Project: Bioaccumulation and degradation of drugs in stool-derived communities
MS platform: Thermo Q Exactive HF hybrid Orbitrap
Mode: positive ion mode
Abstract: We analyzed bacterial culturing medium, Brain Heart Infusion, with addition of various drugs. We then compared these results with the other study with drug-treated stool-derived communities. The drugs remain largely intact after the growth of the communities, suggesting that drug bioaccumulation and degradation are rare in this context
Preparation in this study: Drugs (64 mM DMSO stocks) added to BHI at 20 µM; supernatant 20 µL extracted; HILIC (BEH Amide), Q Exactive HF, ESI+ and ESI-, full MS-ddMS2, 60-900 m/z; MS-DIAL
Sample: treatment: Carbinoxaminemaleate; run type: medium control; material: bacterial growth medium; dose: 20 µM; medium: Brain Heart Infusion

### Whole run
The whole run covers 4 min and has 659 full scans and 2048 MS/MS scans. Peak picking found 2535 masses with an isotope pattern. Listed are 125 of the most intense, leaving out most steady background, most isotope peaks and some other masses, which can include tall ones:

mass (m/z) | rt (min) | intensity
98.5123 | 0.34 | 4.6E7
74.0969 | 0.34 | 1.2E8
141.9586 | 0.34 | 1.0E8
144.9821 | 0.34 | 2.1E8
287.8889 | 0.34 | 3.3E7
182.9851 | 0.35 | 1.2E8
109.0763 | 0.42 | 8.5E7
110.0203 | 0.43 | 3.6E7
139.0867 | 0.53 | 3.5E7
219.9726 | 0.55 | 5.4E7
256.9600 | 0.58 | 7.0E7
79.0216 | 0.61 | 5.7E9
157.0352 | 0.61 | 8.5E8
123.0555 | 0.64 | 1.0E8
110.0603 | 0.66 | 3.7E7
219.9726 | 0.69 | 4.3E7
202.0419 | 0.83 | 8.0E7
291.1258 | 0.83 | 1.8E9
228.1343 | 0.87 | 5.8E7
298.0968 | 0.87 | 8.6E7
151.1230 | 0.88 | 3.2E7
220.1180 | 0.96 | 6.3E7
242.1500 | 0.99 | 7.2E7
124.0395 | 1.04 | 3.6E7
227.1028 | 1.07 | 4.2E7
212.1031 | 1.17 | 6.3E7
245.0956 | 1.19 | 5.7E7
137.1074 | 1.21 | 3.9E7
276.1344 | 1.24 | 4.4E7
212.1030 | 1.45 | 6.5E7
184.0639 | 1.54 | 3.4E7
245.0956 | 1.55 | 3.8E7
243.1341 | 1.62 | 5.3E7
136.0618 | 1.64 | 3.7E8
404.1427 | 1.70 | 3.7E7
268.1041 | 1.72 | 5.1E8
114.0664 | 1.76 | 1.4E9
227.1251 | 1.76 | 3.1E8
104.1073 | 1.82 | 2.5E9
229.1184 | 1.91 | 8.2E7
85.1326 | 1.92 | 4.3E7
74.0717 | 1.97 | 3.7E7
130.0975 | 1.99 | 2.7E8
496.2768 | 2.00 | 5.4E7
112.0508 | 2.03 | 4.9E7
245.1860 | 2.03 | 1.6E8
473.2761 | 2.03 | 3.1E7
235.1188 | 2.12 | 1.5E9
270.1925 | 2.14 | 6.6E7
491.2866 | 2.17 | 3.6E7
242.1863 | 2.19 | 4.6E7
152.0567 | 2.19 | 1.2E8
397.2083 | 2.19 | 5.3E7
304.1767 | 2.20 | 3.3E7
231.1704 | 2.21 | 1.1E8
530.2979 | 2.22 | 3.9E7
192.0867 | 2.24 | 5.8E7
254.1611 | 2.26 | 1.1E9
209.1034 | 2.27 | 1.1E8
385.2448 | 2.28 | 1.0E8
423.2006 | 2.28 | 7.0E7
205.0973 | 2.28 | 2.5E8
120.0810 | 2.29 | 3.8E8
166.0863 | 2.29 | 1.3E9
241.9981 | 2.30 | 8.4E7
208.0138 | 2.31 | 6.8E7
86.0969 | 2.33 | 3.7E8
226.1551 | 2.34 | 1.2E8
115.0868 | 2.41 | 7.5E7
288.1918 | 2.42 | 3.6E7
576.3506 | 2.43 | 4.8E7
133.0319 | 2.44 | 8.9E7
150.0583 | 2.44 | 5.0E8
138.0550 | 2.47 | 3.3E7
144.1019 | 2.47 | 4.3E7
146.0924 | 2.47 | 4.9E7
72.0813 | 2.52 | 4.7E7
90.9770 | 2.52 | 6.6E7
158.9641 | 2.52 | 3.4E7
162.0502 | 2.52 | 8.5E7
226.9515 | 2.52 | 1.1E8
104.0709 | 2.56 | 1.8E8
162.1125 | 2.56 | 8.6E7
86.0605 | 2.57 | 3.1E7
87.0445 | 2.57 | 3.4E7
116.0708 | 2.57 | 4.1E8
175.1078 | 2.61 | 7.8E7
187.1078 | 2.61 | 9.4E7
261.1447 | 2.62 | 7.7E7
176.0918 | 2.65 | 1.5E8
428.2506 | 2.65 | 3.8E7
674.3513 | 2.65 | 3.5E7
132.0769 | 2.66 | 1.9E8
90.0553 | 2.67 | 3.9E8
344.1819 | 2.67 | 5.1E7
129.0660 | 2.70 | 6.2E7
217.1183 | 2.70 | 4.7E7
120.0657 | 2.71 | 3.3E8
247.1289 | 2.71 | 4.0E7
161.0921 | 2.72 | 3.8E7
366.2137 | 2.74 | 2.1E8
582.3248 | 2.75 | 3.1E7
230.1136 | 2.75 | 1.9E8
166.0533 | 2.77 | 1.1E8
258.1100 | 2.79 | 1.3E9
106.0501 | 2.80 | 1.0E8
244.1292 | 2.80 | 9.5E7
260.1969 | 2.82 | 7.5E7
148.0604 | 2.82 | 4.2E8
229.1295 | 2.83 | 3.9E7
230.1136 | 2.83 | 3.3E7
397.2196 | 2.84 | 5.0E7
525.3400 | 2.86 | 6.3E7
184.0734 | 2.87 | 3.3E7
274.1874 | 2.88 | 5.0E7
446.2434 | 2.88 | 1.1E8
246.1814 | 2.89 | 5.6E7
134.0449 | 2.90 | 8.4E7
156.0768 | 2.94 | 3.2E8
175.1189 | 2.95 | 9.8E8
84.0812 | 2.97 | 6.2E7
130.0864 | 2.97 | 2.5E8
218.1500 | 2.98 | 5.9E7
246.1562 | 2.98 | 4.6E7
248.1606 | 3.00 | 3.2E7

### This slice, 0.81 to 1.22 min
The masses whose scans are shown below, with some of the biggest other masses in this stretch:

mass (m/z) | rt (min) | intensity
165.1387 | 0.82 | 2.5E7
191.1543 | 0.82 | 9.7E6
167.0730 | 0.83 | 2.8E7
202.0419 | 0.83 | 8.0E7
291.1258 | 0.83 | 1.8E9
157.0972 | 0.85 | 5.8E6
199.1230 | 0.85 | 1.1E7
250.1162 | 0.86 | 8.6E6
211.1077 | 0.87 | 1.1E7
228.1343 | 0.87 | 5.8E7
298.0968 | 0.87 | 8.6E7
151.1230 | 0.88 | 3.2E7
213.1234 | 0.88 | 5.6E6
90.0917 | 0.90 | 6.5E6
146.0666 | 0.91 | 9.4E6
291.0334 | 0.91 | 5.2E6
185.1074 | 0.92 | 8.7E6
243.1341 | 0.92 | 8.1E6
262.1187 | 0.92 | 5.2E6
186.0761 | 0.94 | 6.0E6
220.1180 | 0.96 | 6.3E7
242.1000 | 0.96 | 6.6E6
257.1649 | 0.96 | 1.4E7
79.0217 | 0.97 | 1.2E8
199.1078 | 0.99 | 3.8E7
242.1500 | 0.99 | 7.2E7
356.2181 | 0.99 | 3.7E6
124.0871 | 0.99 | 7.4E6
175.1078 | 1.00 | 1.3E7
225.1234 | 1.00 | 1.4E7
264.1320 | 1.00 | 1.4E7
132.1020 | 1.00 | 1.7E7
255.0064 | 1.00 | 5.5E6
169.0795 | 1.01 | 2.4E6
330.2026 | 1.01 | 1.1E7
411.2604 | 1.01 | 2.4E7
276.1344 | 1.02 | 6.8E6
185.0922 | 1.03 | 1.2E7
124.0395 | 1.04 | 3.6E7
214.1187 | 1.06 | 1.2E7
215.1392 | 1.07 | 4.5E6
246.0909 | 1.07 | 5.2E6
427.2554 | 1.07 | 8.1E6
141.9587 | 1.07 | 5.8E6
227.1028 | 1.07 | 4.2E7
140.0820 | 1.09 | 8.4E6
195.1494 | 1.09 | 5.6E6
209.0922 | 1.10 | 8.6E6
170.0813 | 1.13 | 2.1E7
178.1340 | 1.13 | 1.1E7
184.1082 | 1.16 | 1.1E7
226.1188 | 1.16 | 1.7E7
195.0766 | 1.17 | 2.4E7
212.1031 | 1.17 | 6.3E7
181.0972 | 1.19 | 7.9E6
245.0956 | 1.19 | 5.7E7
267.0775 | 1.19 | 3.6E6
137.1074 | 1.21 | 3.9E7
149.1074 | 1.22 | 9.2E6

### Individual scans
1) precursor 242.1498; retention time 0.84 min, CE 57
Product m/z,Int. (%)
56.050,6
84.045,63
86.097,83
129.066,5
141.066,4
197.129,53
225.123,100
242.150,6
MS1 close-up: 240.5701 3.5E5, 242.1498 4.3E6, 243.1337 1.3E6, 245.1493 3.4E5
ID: Tentatively CC(C)CC1NC(=O)C(CCC(N)=O)NC1=O or a related isomer (C11H19N3O3, [M+H]+). Class: Carboxylic acids and derivatives.
Peak formulas, by exact mass:
m/z 56.050 C3H6N+
m/z 84.045 C4H6NO+
m/z 86.097 C5H12N+
m/z 129.066 C5H9N2O2+
m/z 141.066 C6H9N2O2+
m/z 197.129 C10H17N2O2+ loss of CH3NO
m/z 225.123 C11H17N2O3+ loss of NH3
m/z 242.150 precursor

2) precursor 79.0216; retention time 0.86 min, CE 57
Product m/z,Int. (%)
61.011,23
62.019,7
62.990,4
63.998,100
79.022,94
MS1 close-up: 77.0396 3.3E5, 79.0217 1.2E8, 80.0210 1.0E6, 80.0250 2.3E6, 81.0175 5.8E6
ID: [M+H]+ of C2H6OS: Dimethyl sulfoxide, C[S+](C)[O-].
Peak formulas, by exact mass:
m/z 61.011 C2H5S+ loss of H2O
m/z 62.990 CH3OS+ loss of CH4
m/z 79.022 precursor
Ranked candidates for C2H6OS [M+H]+:
0.90 Dimethyl sulfoxide, C[S+](C)[O-]
0.10 other

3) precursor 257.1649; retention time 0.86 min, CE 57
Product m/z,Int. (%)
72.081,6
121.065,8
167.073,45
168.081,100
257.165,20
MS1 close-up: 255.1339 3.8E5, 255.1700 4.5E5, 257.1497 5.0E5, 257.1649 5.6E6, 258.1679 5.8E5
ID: [M+H]+ of C16H20N2O; best candidate, uncertain: N,N-dimethyl-2-[phenyl(pyridin-2-yl)methoxy]ethanamine, CN(C)CCOC(c1ccccc1)c1ccccn1.
Peak formulas, by exact mass:
m/z 72.081 C4H10N+
m/z 121.065 C8H9O+
m/z 167.073 C12H9N+•
m/z 168.081 C12H10N+ loss of C4H11NO
m/z 257.165 precursor
Ranked candidates for C16H20N2O [M+H]+:
0.61 N,N-dimethyl-2-[phenyl(pyridin-2-yl)methoxy]ethanamine, CN(C)CCOC(c1ccccc1)c1ccccn1
0.39 other

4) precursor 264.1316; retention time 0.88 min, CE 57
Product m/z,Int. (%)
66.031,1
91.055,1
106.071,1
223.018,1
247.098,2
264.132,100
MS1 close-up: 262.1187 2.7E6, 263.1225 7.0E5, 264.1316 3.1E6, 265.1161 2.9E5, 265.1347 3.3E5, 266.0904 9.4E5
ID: Elutes with scan 1, and together they fit one molecule, C11H19N3O3, as [M+H]+ there and [M+Na]+ here. The ion is then C11H19N3NaO3+.

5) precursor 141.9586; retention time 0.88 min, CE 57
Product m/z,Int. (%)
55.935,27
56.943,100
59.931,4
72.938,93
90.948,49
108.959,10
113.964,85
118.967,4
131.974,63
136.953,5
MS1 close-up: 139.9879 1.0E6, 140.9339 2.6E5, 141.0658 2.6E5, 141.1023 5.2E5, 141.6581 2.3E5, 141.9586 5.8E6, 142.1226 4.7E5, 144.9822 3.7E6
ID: Likely inorganic or metal-containing ion.

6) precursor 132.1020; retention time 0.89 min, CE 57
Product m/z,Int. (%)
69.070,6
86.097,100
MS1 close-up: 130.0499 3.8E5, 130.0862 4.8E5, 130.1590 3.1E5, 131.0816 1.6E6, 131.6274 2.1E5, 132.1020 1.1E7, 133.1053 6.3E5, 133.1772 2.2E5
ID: Likely formula C6H13NO2 ([M+H]+, ion C6H14NO2+). Class: Carboxylic acids and derivatives.
Peak formulas, by exact mass:
m/z 69.070 C5H9+ loss of CH5NO2
m/z 86.097 C5H12N+ loss of CH2O2
Ranked candidates for C6H13NO2 [M+H]+:
0.34 Leucine, CC(C)CC(N)C(=O)O
0.07 Isoleucine, CCC(C)C(N)C(=O)O
0.59 other

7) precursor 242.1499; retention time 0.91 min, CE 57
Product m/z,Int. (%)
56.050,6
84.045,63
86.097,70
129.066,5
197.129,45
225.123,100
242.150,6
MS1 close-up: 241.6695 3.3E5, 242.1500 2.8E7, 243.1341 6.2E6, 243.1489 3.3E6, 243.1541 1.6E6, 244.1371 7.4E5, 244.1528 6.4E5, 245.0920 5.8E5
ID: Tentatively CC(C)CC1NC(=O)C(CCC(N)=O)NC1=O or a related isomer (C11H19N3O3, [M+H]+). Class: Carboxylic acids and derivatives.
Peak formulas, by exact mass:
m/z 56.050 C3H6N+
m/z 84.045 C4H6NO+
m/z 86.097 C5H12N+
m/z 129.066 C5H9N2O2+
m/z 197.129 C10H17N2O2+ loss of CH3NO
m/z 225.123 C11H17N2O3+ loss of NH3
m/z 242.150 precursor

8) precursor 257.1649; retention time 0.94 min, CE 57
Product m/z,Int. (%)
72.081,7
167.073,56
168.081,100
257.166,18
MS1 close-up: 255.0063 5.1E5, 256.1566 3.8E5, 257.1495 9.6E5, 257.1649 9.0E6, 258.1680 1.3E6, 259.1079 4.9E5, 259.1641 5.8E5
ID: [M+H]+ of C16H20N2O; best candidate, uncertain: N,N-dimethyl-2-[phenyl(pyridin-2-yl)methoxy]ethanamine, CN(C)CCOC(c1ccccc1)c1ccccn1.
Peak formulas, by exact mass:
m/z 72.081 C4H10N+
m/z 167.073 C12H9N+•
m/z 168.081 C12H10N+ loss of C4H11NO
m/z 257.166 precursor
Ranked candidates for C16H20N2O [M+H]+:
0.61 N,N-dimethyl-2-[phenyl(pyridin-2-yl)methoxy]ethanamine, CN(C)CCOC(c1ccccc1)c1ccccn1
0.39 other

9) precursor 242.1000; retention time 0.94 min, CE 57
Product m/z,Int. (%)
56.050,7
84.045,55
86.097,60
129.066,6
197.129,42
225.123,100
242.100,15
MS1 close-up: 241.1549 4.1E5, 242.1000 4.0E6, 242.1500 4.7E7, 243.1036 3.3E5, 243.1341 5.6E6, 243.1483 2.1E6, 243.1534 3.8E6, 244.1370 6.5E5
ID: The ion is C9H17NNaO5+. Another ion of the same compound would help confirm this. Much of the strong signal is not assigned to this ion. The spectrum may be mixed.

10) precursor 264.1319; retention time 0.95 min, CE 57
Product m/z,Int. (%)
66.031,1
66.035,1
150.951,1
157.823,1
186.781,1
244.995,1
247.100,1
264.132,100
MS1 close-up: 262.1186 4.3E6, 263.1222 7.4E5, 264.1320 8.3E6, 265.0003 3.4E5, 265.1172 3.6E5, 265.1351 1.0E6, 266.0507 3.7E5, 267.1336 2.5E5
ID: Comes out with scan 1, and together they fit one molecule, C11H19N3O3, as [M+H]+ there and [M+Na]+ here. That would make the ion C11H19N3NaO3+.

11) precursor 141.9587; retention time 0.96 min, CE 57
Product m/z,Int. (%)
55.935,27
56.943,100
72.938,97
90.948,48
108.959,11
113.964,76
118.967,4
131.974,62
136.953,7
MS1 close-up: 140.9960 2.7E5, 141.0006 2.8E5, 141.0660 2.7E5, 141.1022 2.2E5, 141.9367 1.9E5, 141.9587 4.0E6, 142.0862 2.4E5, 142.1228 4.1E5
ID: Likely inorganic or metal-containing ion.

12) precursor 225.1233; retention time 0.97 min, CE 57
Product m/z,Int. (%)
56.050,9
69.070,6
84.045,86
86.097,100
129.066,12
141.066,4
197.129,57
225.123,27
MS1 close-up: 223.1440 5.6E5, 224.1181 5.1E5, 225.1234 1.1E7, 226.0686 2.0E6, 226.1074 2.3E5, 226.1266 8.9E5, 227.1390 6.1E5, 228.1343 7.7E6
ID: Comes out with scan 1, and together they fit one molecule, C11H19N3O3, as [M+H]+ there and [M+H-NH3]+ here. That would make the ion C11H17N2O3+.
Peak formulas, by exact mass:
m/z 56.050 C3H6N+
m/z 69.070 C5H9+
m/z 84.045 C4H6NO+
m/z 86.097 C5H12N+
m/z 129.066 C5H9N2O2+ loss of C6H8O
m/z 141.066 C6H9N2O2+ loss of C5H8O
m/z 197.129 C10H17N2O2+ loss of CO
m/z 225.123 precursor

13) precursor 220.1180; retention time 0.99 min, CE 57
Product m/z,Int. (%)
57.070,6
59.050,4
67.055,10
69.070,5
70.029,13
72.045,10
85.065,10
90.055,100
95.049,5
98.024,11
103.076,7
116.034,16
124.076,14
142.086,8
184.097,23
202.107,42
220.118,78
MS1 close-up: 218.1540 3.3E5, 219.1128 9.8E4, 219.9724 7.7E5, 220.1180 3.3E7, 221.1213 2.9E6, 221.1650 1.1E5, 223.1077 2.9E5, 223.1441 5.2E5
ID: [M+H]+ of pantothenic acid (C9H17NO5); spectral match. CC(C)(CO)C(O)C(=O)NCCC(=O)O. Belongs to Organic oxygen compounds / Organooxygen compounds.
Peak formulas, by exact mass:
m/z 57.070 C4H9+
m/z 59.050 C3H7O+
m/z 67.055 C5H7+
m/z 69.070 C5H9+
m/z 70.029 C3H4NO+
m/z 72.045 C3H6NO+
m/z 85.065 C5H9O+
m/z 90.055 C3H8NO2+
m/z 95.049 C6H7O+
m/z 98.024 C4H4NO2+
m/z 103.076 C5H11O2+ from *C(O)C(C)(C)CO
m/z 116.034 C4H6NO3+ from *C(=O)NCCC(=O)O
m/z 124.076 C7H10NO+
m/z 142.086 C7H12NO2+ loss of C2H6O3
m/z 184.097 C9H14NO3+ loss of 2 H2O
m/z 202.107 C9H16NO4+ loss of H2O
m/z 220.118 precursor

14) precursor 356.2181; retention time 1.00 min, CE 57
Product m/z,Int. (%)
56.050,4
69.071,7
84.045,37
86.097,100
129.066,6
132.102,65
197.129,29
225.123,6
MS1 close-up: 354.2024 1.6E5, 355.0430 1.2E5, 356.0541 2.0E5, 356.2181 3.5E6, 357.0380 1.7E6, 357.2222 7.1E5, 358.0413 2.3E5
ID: The ion is C17H30N3O5+.
Peak formulas, by exact mass:
m/z 56.050 C3H6N+
m/z 69.071 C5H9+
m/z 84.045 C4H6NO+
m/z 86.097 C5H12N+
m/z 129.066 C5H9N2O2+
m/z 132.102 C6H14NO2+
m/z 197.129 C10H17N2O2+
m/z 225.123 C11H17N2O3+

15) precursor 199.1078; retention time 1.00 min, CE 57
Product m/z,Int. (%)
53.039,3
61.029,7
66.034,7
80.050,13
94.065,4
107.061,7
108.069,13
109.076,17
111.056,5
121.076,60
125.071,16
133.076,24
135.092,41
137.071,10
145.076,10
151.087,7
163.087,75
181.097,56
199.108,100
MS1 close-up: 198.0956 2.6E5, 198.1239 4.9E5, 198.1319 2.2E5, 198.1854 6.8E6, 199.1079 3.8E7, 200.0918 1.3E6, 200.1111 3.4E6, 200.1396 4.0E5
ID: Likely formula C9H14N2O3 ([M+H]+, ion C9H15N2O3+). Class: Diazines.
Peak formulas, by exact mass:
m/z 53.039 C4H5+
m/z 61.029 C2H5O2+
m/z 66.034 C4H4N+
m/z 80.050 C5H6N+
m/z 94.065 C6H8N+
m/z 107.061 C6H7N2+ loss of C3H8O3
m/z 108.069 C6H8N2+•
m/z 109.076 C6H9N2+ loss of C3H6O3
m/z 111.056 C5H7N2O+ loss of C4H8O2
m/z 121.076 C7H9N2+ loss of C2H6O3
m/z 125.071 C6H9N2O+ loss of C3H6O2
m/z 133.076 C8H9N2+
m/z 135.092 C8H11N2+ loss of CH2O2 + H2O
m/z 137.071 C7H9N2O+ loss of C2H6O2
m/z 145.076 C9H9N2+ loss of 3 H2O
m/z 151.087 C8H11N2O+ loss of CH4O2
m/z 163.087 C9H11N2O+ loss of 2 H2O
m/z 181.097 C9H13N2O2+ loss of H2O
m/z 199.108 precursor
Ranked candidates for C9H14N2O3 [M+H]+:
0.16 4-(6-methylpyrazin-2-yl)butane-1,2,3-triol, Cc1cncc(CC(O)C(O)CO)n1
0.13 2-Methyl-3-(2',3',4'-trihydroxybutyl)pyrazine, Cc1nccnc1CC(O)C(O)CO
0.71 other

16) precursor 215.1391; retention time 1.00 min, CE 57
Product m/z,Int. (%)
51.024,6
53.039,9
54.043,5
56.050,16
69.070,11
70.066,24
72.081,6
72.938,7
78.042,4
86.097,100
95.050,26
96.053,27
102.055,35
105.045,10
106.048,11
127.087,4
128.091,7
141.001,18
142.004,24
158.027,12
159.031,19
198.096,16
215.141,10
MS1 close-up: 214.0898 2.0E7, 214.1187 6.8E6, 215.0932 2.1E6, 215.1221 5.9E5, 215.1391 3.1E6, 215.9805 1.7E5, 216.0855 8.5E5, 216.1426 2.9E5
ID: Likely formula C10H18N2O3 ([M+H]+, ion C10H19N2O3+). The spectrum may be mixed.
Peak formulas, by exact mass:
m/z 51.024 C4H3+
m/z 53.039 C4H5+
m/z 56.050 C3H6N+
m/z 69.070 C5H9+
m/z 70.066 C4H8N+
m/z 72.081 C4H10N+
m/z 86.097 C5H12N+
m/z 95.050 C6H7O+
m/z 102.055 C4H8NO2+
m/z 105.045 C6H5N2+
m/z 127.087 C6H11N2O+ loss of C4H8O2
m/z 215.141 precursor

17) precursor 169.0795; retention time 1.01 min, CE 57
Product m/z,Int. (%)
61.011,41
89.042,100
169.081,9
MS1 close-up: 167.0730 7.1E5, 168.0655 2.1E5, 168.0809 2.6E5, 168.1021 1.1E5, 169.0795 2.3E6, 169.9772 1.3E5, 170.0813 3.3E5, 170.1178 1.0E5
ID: Ion formula probably C8H13N2S+.
Peak formulas, by exact mass:
m/z 61.011 C2H5S+
m/z 89.042 C4H9S+ loss of C4H4N2
m/z 169.081 precursor

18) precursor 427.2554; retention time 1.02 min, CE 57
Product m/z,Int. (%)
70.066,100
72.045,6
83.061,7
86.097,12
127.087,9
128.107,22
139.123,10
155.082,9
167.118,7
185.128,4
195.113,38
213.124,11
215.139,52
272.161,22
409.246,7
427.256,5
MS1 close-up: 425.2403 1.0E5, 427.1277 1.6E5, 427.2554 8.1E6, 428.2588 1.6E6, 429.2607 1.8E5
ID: Likely formula C20H34N4O6 ([M+H]+, ion C20H35N4O6+). Class: Polypeptides.
Peak formulas, by exact mass:
m/z 70.066 C4H8N+
m/z 72.045 C3H6NO+
m/z 83.061 C4H7N2+
m/z 86.097 C5H12N+
m/z 127.087 C6H11N2O+
m/z 128.107 C7H14NO+
m/z 139.123 C8H15N2+
m/z 155.082 C7H11N2O2+
m/z 167.118 C9H15N2O+
m/z 185.128 C9H17N2O2+
m/z 195.113 C10H15N2O2+
m/z 213.124 C10H17N2O3+
m/z 215.139 C10H19N2O3+
m/z 272.161 C12H22N3O4+
m/z 409.246 C20H33N4O5+ loss of H2O
m/z 427.256 precursor
Ranked candidates for C20H34N4O6 [M+H]+:
0.12 CC(=O)NC(CC(C)C)C(=O)NCC(=O)N1CCCC1C(=O)NC(C(=O)O)C(C)C (in silico)
0.88 other

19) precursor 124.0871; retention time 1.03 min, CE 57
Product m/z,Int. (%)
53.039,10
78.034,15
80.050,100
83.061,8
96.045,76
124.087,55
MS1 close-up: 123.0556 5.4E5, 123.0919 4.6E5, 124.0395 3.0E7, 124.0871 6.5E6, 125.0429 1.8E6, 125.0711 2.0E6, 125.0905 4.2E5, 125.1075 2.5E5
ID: Likely formula C6H9N3 ([M+H]+, ion C6H10N3+).
Peak formulas, by exact mass:
m/z 53.039 C4H5+ loss of C2H5N3
m/z 78.034 C5H4N+ loss of CH6N2
m/z 80.050 C5H6N+ loss of CH4N2
m/z 83.061 C4H7N2+ loss of C2H3N
m/z 124.087 precursor
Ranked candidates for C6H9N3 [M+H]+:
0.12 benzene-1,3,5-triamine, Nc1cc(N)cc(N)c1
0.05 2,5-dimethylpyrimidin-4-amine, Cc1ncc(C)c(N)n1
0.04 2-amino-4,6-dimethylpyrimidine, Cc1cc(C)nc(N)n1
0.79 other

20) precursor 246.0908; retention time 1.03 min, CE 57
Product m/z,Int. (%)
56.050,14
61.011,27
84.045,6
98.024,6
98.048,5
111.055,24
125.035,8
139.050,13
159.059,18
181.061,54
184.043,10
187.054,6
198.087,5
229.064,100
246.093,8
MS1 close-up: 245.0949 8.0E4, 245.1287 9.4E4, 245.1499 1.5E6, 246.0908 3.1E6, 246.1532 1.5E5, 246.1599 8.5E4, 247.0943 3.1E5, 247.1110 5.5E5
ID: Likely formula C9H15N3O3S ([M+H]+, ion C9H16N3O3S+).
Peak formulas, by exact mass:
m/z 56.050 C3H6N+
m/z 61.011 C2H5S+
m/z 84.045 C4H6NO+
m/z 98.024 C4H4NO2+
m/z 111.055 C5H7N2O+
m/z 125.035 C5H5N2O2+
m/z 139.050 C6H7N2O2+
m/z 159.059 C6H11N2OS+ loss of C3H5NO2
m/z 181.061 C8H9N2O3+
m/z 184.043 C8H10NO2S+ loss of CH6N2O
m/z 187.054 C7H11N2O2S+ loss of C2H5NO
m/z 198.087 C8H12N3O3+ loss of CH4S
m/z 229.064 C9H13N2O3S+ loss of NH3
m/z 246.093 precursor
Ranked candidates for C9H15N3O3S [M+H]+:
0.17 CSCCC1NC(=O)C(CC(N)=O)NC1=O (in silico)
0.83 other

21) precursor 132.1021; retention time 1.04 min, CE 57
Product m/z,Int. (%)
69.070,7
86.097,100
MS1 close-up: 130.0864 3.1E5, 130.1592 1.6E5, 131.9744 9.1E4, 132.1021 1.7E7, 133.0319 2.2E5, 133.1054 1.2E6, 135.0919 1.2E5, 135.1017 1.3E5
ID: The ion is C6H14NO2+. Class: Carboxylic acids and derivatives. Possibly formed in the source.
Peak formulas, by exact mass:
m/z 69.070 C5H9+ loss of CH5NO2
m/z 86.097 C5H12N+ loss of CH2O2

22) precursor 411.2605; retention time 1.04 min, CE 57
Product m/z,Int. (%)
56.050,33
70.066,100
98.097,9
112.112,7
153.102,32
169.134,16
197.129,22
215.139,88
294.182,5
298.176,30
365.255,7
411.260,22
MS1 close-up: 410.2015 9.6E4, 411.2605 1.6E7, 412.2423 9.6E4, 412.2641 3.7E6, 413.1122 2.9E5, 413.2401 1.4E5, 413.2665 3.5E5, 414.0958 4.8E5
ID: Likely formula C20H34N4O5 ([M+H]+, ion C20H35N4O5+). Class: Polypeptides.
Peak formulas, by exact mass:
m/z 56.050 C3H6N+
m/z 70.066 C4H8N+
m/z 98.097 C6H12N+
m/z 112.112 C7H14N+
m/z 153.102 C8H13N2O+
m/z 169.134 C9H17N2O+
m/z 197.129 C10H17N2O2+
m/z 215.139 C10H19N2O3+
m/z 294.182 C15H24N3O3+
m/z 298.176 C14H24N3O4+
m/z 365.255 C19H33N4O3+ loss of CH2O2
m/z 411.260 precursor

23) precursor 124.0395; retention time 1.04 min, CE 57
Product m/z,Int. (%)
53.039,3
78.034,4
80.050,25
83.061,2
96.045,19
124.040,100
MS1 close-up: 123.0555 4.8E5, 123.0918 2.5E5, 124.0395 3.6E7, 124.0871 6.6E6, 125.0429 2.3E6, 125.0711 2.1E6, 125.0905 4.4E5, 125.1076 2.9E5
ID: C6H5NO2, seen as [M+H]+. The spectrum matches nicotinic acid, c1ccncc1C(=O)O (MSI level 2). The isomer Isonicotinic acid (O=C(O)c1ccncc1) fits about as well. (Organoheterocyclic compounds / Pyridines and derivatives).
Peak formulas, by exact mass:
m/z 53.039 C4H5+ loss of C2HNO2
m/z 78.034 C5H4N+ loss of CH2O2
m/z 80.050 C5H6N+ loss of CO2
m/z 96.045 C5H6NO+ loss of CO
m/z 124.040 precursor

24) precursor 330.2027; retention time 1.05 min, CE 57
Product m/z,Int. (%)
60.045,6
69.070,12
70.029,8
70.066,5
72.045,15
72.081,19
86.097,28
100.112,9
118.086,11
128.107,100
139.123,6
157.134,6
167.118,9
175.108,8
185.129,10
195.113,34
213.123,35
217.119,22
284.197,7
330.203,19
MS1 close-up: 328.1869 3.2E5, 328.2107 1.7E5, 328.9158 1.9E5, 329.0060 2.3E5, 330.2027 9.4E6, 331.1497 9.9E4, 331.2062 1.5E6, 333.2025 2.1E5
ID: Likely formula C15H27N3O5 ([M+H]+, ion C15H28N3O5+). Class: Carboxylic acids and derivatives.
Peak formulas, by exact mass:
m/z 60.045 C2H6NO+
m/z 69.070 C5H9+
m/z 70.029 C3H4NO+
m/z 70.066 C4H8N+
m/z 72.045 C3H6NO+
m/z 72.081 C4H10N+
m/z 86.097 C5H12N+
m/z 100.112 C6H14N+
m/z 118.086 C5H12NO2+
m/z 128.107 C7H14NO+
m/z 139.123 C8H15N2+
m/z 157.134 C8H17N2O+
m/z 167.118 C9H15N2O+
m/z 175.108 C7H15N2O3+
m/z 185.129 C9H17N2O2+
m/z 195.113 C10H15N2O2+
m/z 213.123 C10H17N2O3+
m/z 217.119 C9H17N2O4+
m/z 284.197 C14H26N3O3+ loss of CH2O2
m/z 330.203 precursor

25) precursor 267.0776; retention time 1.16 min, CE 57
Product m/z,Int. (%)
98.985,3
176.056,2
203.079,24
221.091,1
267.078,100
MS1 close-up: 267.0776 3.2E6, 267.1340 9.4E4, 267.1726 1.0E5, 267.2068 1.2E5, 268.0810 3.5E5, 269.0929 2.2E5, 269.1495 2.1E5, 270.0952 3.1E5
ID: Ion formula probably C10H16N2NaO3S+.
Peak formulas, by exact mass:
m/z 203.079 C9H12N2NaO2+ loss of CH4OS
m/z 221.091 C9H14N2NaO3+ loss of CH2S
m/z 267.078 precursor
Ranked candidates for C10H16N2O3S [M+Na]+:
0.37 Cyclo(L-Pro-OMet), C[S+]([O-])CCC1NC(=O)C2CCCN2C1=O
0.63 other

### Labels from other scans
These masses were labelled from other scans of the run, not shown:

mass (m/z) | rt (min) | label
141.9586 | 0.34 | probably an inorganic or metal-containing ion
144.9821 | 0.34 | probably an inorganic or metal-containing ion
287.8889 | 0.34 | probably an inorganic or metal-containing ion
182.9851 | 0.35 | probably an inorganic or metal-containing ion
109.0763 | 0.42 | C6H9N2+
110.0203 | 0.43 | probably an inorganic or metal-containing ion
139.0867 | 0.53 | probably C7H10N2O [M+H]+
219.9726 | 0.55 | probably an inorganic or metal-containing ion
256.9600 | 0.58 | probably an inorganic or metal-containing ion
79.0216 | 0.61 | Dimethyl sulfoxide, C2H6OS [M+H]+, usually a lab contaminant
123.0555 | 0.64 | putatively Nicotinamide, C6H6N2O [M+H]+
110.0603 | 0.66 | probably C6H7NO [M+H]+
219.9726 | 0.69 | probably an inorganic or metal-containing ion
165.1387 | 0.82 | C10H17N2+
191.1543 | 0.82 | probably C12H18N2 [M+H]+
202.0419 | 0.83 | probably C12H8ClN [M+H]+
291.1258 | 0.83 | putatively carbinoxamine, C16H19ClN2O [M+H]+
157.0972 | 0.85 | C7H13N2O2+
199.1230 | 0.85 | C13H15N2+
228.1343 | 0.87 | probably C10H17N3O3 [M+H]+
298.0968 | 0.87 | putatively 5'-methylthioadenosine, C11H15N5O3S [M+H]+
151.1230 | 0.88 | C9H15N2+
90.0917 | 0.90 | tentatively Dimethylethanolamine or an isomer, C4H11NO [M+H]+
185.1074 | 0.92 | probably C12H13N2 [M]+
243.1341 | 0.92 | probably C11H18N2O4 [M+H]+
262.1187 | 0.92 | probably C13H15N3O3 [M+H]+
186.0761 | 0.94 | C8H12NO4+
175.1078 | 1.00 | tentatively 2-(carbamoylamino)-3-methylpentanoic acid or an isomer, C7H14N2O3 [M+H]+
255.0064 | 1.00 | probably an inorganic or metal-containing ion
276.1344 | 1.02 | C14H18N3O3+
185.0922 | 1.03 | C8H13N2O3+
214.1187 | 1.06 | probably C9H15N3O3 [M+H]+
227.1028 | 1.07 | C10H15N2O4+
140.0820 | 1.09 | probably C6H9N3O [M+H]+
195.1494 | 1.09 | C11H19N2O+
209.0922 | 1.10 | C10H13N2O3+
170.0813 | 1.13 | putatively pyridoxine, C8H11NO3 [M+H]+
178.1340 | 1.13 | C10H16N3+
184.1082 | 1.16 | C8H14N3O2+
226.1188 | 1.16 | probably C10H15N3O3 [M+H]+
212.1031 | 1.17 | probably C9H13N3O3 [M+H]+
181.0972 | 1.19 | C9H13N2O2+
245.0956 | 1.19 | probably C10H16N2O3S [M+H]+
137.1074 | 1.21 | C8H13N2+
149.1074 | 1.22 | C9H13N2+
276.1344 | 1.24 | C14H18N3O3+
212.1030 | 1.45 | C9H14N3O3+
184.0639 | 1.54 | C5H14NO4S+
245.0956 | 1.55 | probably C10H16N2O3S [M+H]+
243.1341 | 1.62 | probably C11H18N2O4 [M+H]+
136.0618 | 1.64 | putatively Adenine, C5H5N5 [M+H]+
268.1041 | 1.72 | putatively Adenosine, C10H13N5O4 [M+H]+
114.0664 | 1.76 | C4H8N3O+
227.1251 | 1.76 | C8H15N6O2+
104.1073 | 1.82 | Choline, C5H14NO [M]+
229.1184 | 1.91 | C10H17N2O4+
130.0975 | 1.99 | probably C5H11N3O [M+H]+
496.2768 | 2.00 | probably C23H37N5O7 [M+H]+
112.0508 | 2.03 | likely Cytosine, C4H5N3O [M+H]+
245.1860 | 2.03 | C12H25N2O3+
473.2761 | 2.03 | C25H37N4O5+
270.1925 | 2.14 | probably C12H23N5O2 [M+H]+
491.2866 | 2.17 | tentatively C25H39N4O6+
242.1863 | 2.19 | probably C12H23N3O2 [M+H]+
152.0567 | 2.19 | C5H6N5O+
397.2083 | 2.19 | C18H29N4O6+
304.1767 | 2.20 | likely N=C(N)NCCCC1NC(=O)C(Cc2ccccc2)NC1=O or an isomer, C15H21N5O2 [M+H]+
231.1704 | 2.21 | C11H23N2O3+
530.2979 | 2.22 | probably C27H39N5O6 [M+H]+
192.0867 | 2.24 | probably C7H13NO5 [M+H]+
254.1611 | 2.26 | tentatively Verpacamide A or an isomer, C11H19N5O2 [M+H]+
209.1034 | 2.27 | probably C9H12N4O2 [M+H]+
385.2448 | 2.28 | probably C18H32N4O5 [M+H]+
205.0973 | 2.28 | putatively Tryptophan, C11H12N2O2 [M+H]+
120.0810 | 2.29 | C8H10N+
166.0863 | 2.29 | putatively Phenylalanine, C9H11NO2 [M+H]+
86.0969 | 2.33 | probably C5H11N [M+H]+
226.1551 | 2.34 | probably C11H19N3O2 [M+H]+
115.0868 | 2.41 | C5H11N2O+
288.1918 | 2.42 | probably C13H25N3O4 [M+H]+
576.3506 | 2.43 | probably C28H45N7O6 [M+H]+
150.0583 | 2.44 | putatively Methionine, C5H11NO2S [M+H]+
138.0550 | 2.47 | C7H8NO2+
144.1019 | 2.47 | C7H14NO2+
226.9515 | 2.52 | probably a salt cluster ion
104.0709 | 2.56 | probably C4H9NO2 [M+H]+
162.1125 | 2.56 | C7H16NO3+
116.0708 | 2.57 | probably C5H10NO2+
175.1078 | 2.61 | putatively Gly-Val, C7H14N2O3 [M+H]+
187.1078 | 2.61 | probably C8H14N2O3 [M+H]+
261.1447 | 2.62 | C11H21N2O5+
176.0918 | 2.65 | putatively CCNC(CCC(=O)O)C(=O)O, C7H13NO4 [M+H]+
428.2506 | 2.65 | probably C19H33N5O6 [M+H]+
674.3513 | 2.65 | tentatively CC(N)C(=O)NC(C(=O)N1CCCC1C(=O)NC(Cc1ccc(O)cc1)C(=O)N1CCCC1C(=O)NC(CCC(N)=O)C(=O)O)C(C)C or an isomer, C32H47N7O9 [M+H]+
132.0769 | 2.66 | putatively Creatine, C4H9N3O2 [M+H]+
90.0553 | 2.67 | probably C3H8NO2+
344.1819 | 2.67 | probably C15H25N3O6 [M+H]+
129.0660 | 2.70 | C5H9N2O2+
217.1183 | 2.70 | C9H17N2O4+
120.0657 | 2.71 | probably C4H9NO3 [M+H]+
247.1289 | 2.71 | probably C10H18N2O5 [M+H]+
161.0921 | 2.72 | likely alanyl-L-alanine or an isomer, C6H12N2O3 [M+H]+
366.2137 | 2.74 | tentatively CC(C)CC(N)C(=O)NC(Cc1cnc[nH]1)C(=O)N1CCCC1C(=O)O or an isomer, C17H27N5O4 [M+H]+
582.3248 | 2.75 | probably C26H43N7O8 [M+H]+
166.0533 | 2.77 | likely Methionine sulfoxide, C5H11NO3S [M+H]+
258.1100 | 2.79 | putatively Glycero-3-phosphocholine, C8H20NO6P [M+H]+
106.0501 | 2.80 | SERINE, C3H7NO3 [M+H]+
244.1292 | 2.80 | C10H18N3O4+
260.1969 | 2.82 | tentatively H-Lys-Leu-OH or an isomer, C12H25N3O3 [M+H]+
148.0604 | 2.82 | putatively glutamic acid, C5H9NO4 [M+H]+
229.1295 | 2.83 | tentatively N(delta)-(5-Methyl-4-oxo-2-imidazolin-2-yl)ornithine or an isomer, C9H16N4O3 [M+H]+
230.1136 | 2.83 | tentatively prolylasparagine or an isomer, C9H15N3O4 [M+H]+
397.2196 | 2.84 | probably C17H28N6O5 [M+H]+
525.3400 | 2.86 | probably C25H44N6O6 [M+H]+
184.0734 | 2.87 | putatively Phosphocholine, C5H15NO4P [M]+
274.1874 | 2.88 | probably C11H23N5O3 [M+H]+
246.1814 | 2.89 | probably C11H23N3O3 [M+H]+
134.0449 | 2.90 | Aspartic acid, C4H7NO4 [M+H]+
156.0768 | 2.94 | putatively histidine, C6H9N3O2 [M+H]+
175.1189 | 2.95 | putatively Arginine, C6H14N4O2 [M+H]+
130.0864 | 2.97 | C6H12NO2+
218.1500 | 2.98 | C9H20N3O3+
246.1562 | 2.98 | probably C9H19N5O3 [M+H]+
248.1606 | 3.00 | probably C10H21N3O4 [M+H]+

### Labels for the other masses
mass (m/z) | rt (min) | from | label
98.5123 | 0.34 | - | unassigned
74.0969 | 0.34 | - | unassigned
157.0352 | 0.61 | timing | probably [2M+H]+ of the molecule that gives 79.0216 (Dimethyl sulfoxide), usually a lab contaminant
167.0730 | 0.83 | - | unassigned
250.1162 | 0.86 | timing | probably [M+Na]+ of the molecule that gives 228.1343 (C10H17N3O3)
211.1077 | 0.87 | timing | probably [M+H-NH3]+ of the molecule that gives 228.1343 (C10H17N3O3)
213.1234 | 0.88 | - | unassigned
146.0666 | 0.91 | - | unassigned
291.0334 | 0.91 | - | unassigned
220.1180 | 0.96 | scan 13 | putatively pantothenic acid, C9H17NO5 [M+H]+
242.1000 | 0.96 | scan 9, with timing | probably [M+Na]+ of the molecule that gives 220.1180 (putatively pantothenic acid)
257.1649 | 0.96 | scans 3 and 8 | tentatively N,N-dimethyl-2-[phenyl(pyridin-2-yl)methoxy]ethanamine, C16H20N2O [M+H]+
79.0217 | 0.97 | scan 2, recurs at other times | Dimethyl sulfoxide, C2H6OS [M+H]+, usually a lab contaminant (perhaps background, or a peak's tail)
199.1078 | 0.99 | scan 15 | probably C9H14N2O3 [M+H]+
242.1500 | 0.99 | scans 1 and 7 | tentatively CC(C)CC1NC(=O)C(CCC(N)=O)NC1=O or an isomer, C11H19N3O3 [M+H]+
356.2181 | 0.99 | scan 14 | C17H30N3O5+
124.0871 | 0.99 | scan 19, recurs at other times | probably C6H9N3 [M+H]+ (perhaps background, or a peak's tail)
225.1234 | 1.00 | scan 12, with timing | probably [M+H-NH3]+ of the molecule that gives 242.1500 (tentatively CC(C)CC1NC(=O)C(CCC(N)=O)NC1=O or an isomer)
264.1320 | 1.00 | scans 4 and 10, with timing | probably [M+Na]+ of the molecule that gives 242.1500 (tentatively CC(C)CC1NC(=O)C(CCC(N)=O)NC1=O or an isomer)
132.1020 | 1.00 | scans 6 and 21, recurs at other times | probably C6H13NO2 [M+H]+ (perhaps background, or a peak's tail)
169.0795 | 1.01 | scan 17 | tentatively C8H13N2S+
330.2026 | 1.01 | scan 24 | probably C15H27N3O5 [M+H]+
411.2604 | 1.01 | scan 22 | probably C20H34N4O5 [M+H]+
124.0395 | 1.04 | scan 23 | putatively nicotinic acid or an isomer, C6H5NO2 [M+H]+
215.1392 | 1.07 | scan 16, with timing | C10H19N2O3+, probably an in-source fragment of the molecule that gives 427.2554 (C20H34N4O6)
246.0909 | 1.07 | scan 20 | probably C9H15N3O3S [M+H]+
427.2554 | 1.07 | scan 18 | probably C20H34N4O6 [M+H]+
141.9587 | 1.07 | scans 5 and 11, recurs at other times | probably an inorganic or metal-containing ion (perhaps background, or a peak's tail)
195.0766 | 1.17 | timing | probably [M+H-NH3]+ of the molecule that gives 212.1031 (C9H13N3O3)
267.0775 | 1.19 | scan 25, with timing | probably [M+Na]+ of the molecule that gives 245.0956 (C10H16N2O3S)
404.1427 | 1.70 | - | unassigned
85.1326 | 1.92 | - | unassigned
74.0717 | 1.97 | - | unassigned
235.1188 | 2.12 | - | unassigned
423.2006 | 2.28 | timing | probably [M+K]+ of the molecule that gives 385.2448 (C18H32N4O5)
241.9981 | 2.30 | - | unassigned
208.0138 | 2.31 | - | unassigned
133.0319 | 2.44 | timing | probably [M+H-NH3]+ of the molecule that gives 150.0583 (putatively Methionine)
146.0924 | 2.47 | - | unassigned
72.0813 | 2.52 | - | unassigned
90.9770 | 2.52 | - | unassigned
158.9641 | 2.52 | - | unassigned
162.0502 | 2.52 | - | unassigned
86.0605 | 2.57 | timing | probably [M+H-H2O]+ of the molecule that gives 104.0709 (C4H9NO2)
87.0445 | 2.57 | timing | probably [M+H-NH3]+ of the molecule that gives 104.0709 (C4H9NO2)
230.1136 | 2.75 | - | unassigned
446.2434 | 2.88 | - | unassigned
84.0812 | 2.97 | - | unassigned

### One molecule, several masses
- At 0.61 min, 2 masses probably come from one molecule, Dimethyl sulfoxide (C2H6OS), usually a lab contaminant: 79.0216 [M+H]+ and 157.0352 [2M+H]+.
- At 0.87 min, 3 masses probably come from one molecule, C10H17N3O3: 228.1343 [M+H]+, 250.1162 [M+Na]+ and 211.1077 [M+H-NH3]+.
- At 0.96 min, 2 masses probably come from one molecule, putatively pantothenic acid (C9H17NO5): 220.1180 [M+H]+ and 242.1000 [M+Na]+.
- At 0.99 min, 3 masses probably come from one molecule, tentatively CC(C)CC1NC(=O)C(CCC(N)=O)NC1=O or an isomer (C11H19N3O3): 242.1500 [M+H]+, 264.1320 [M+Na]+ and 225.1234 [M+H-NH3]+.
- At 1.07 min, 2 masses probably come from one molecule, C20H34N4O6: 427.2554 [M+H]+ and 215.1392 fragment.
- At 1.17 min, 2 masses probably come from one molecule, C9H13N3O3: 212.1031 [M+H]+ and 195.0766 [M+H-NH3]+.
- At 1.19 min, 2 masses probably come from one molecule, C10H16N2O3S: 245.0956 [M+H]+ and 267.0775 [M+Na]+.
- At 2.28 min, 2 masses probably come from one molecule, C18H32N4O5: 385.2448 [M+H]+ and 423.2006 [M+K]+.
- At 2.44 min, 2 masses probably come from one molecule, putatively Methionine (C5H11NO2S): 150.0583 [M+H]+ and 133.0319 [M+H-NH3]+.
- At 2.56 min, 3 masses probably come from one molecule, C4H9NO2: 104.0709 [M+H]+, 86.0605 [M+H-H2O]+ and 87.0445 [M+H-NH3]+.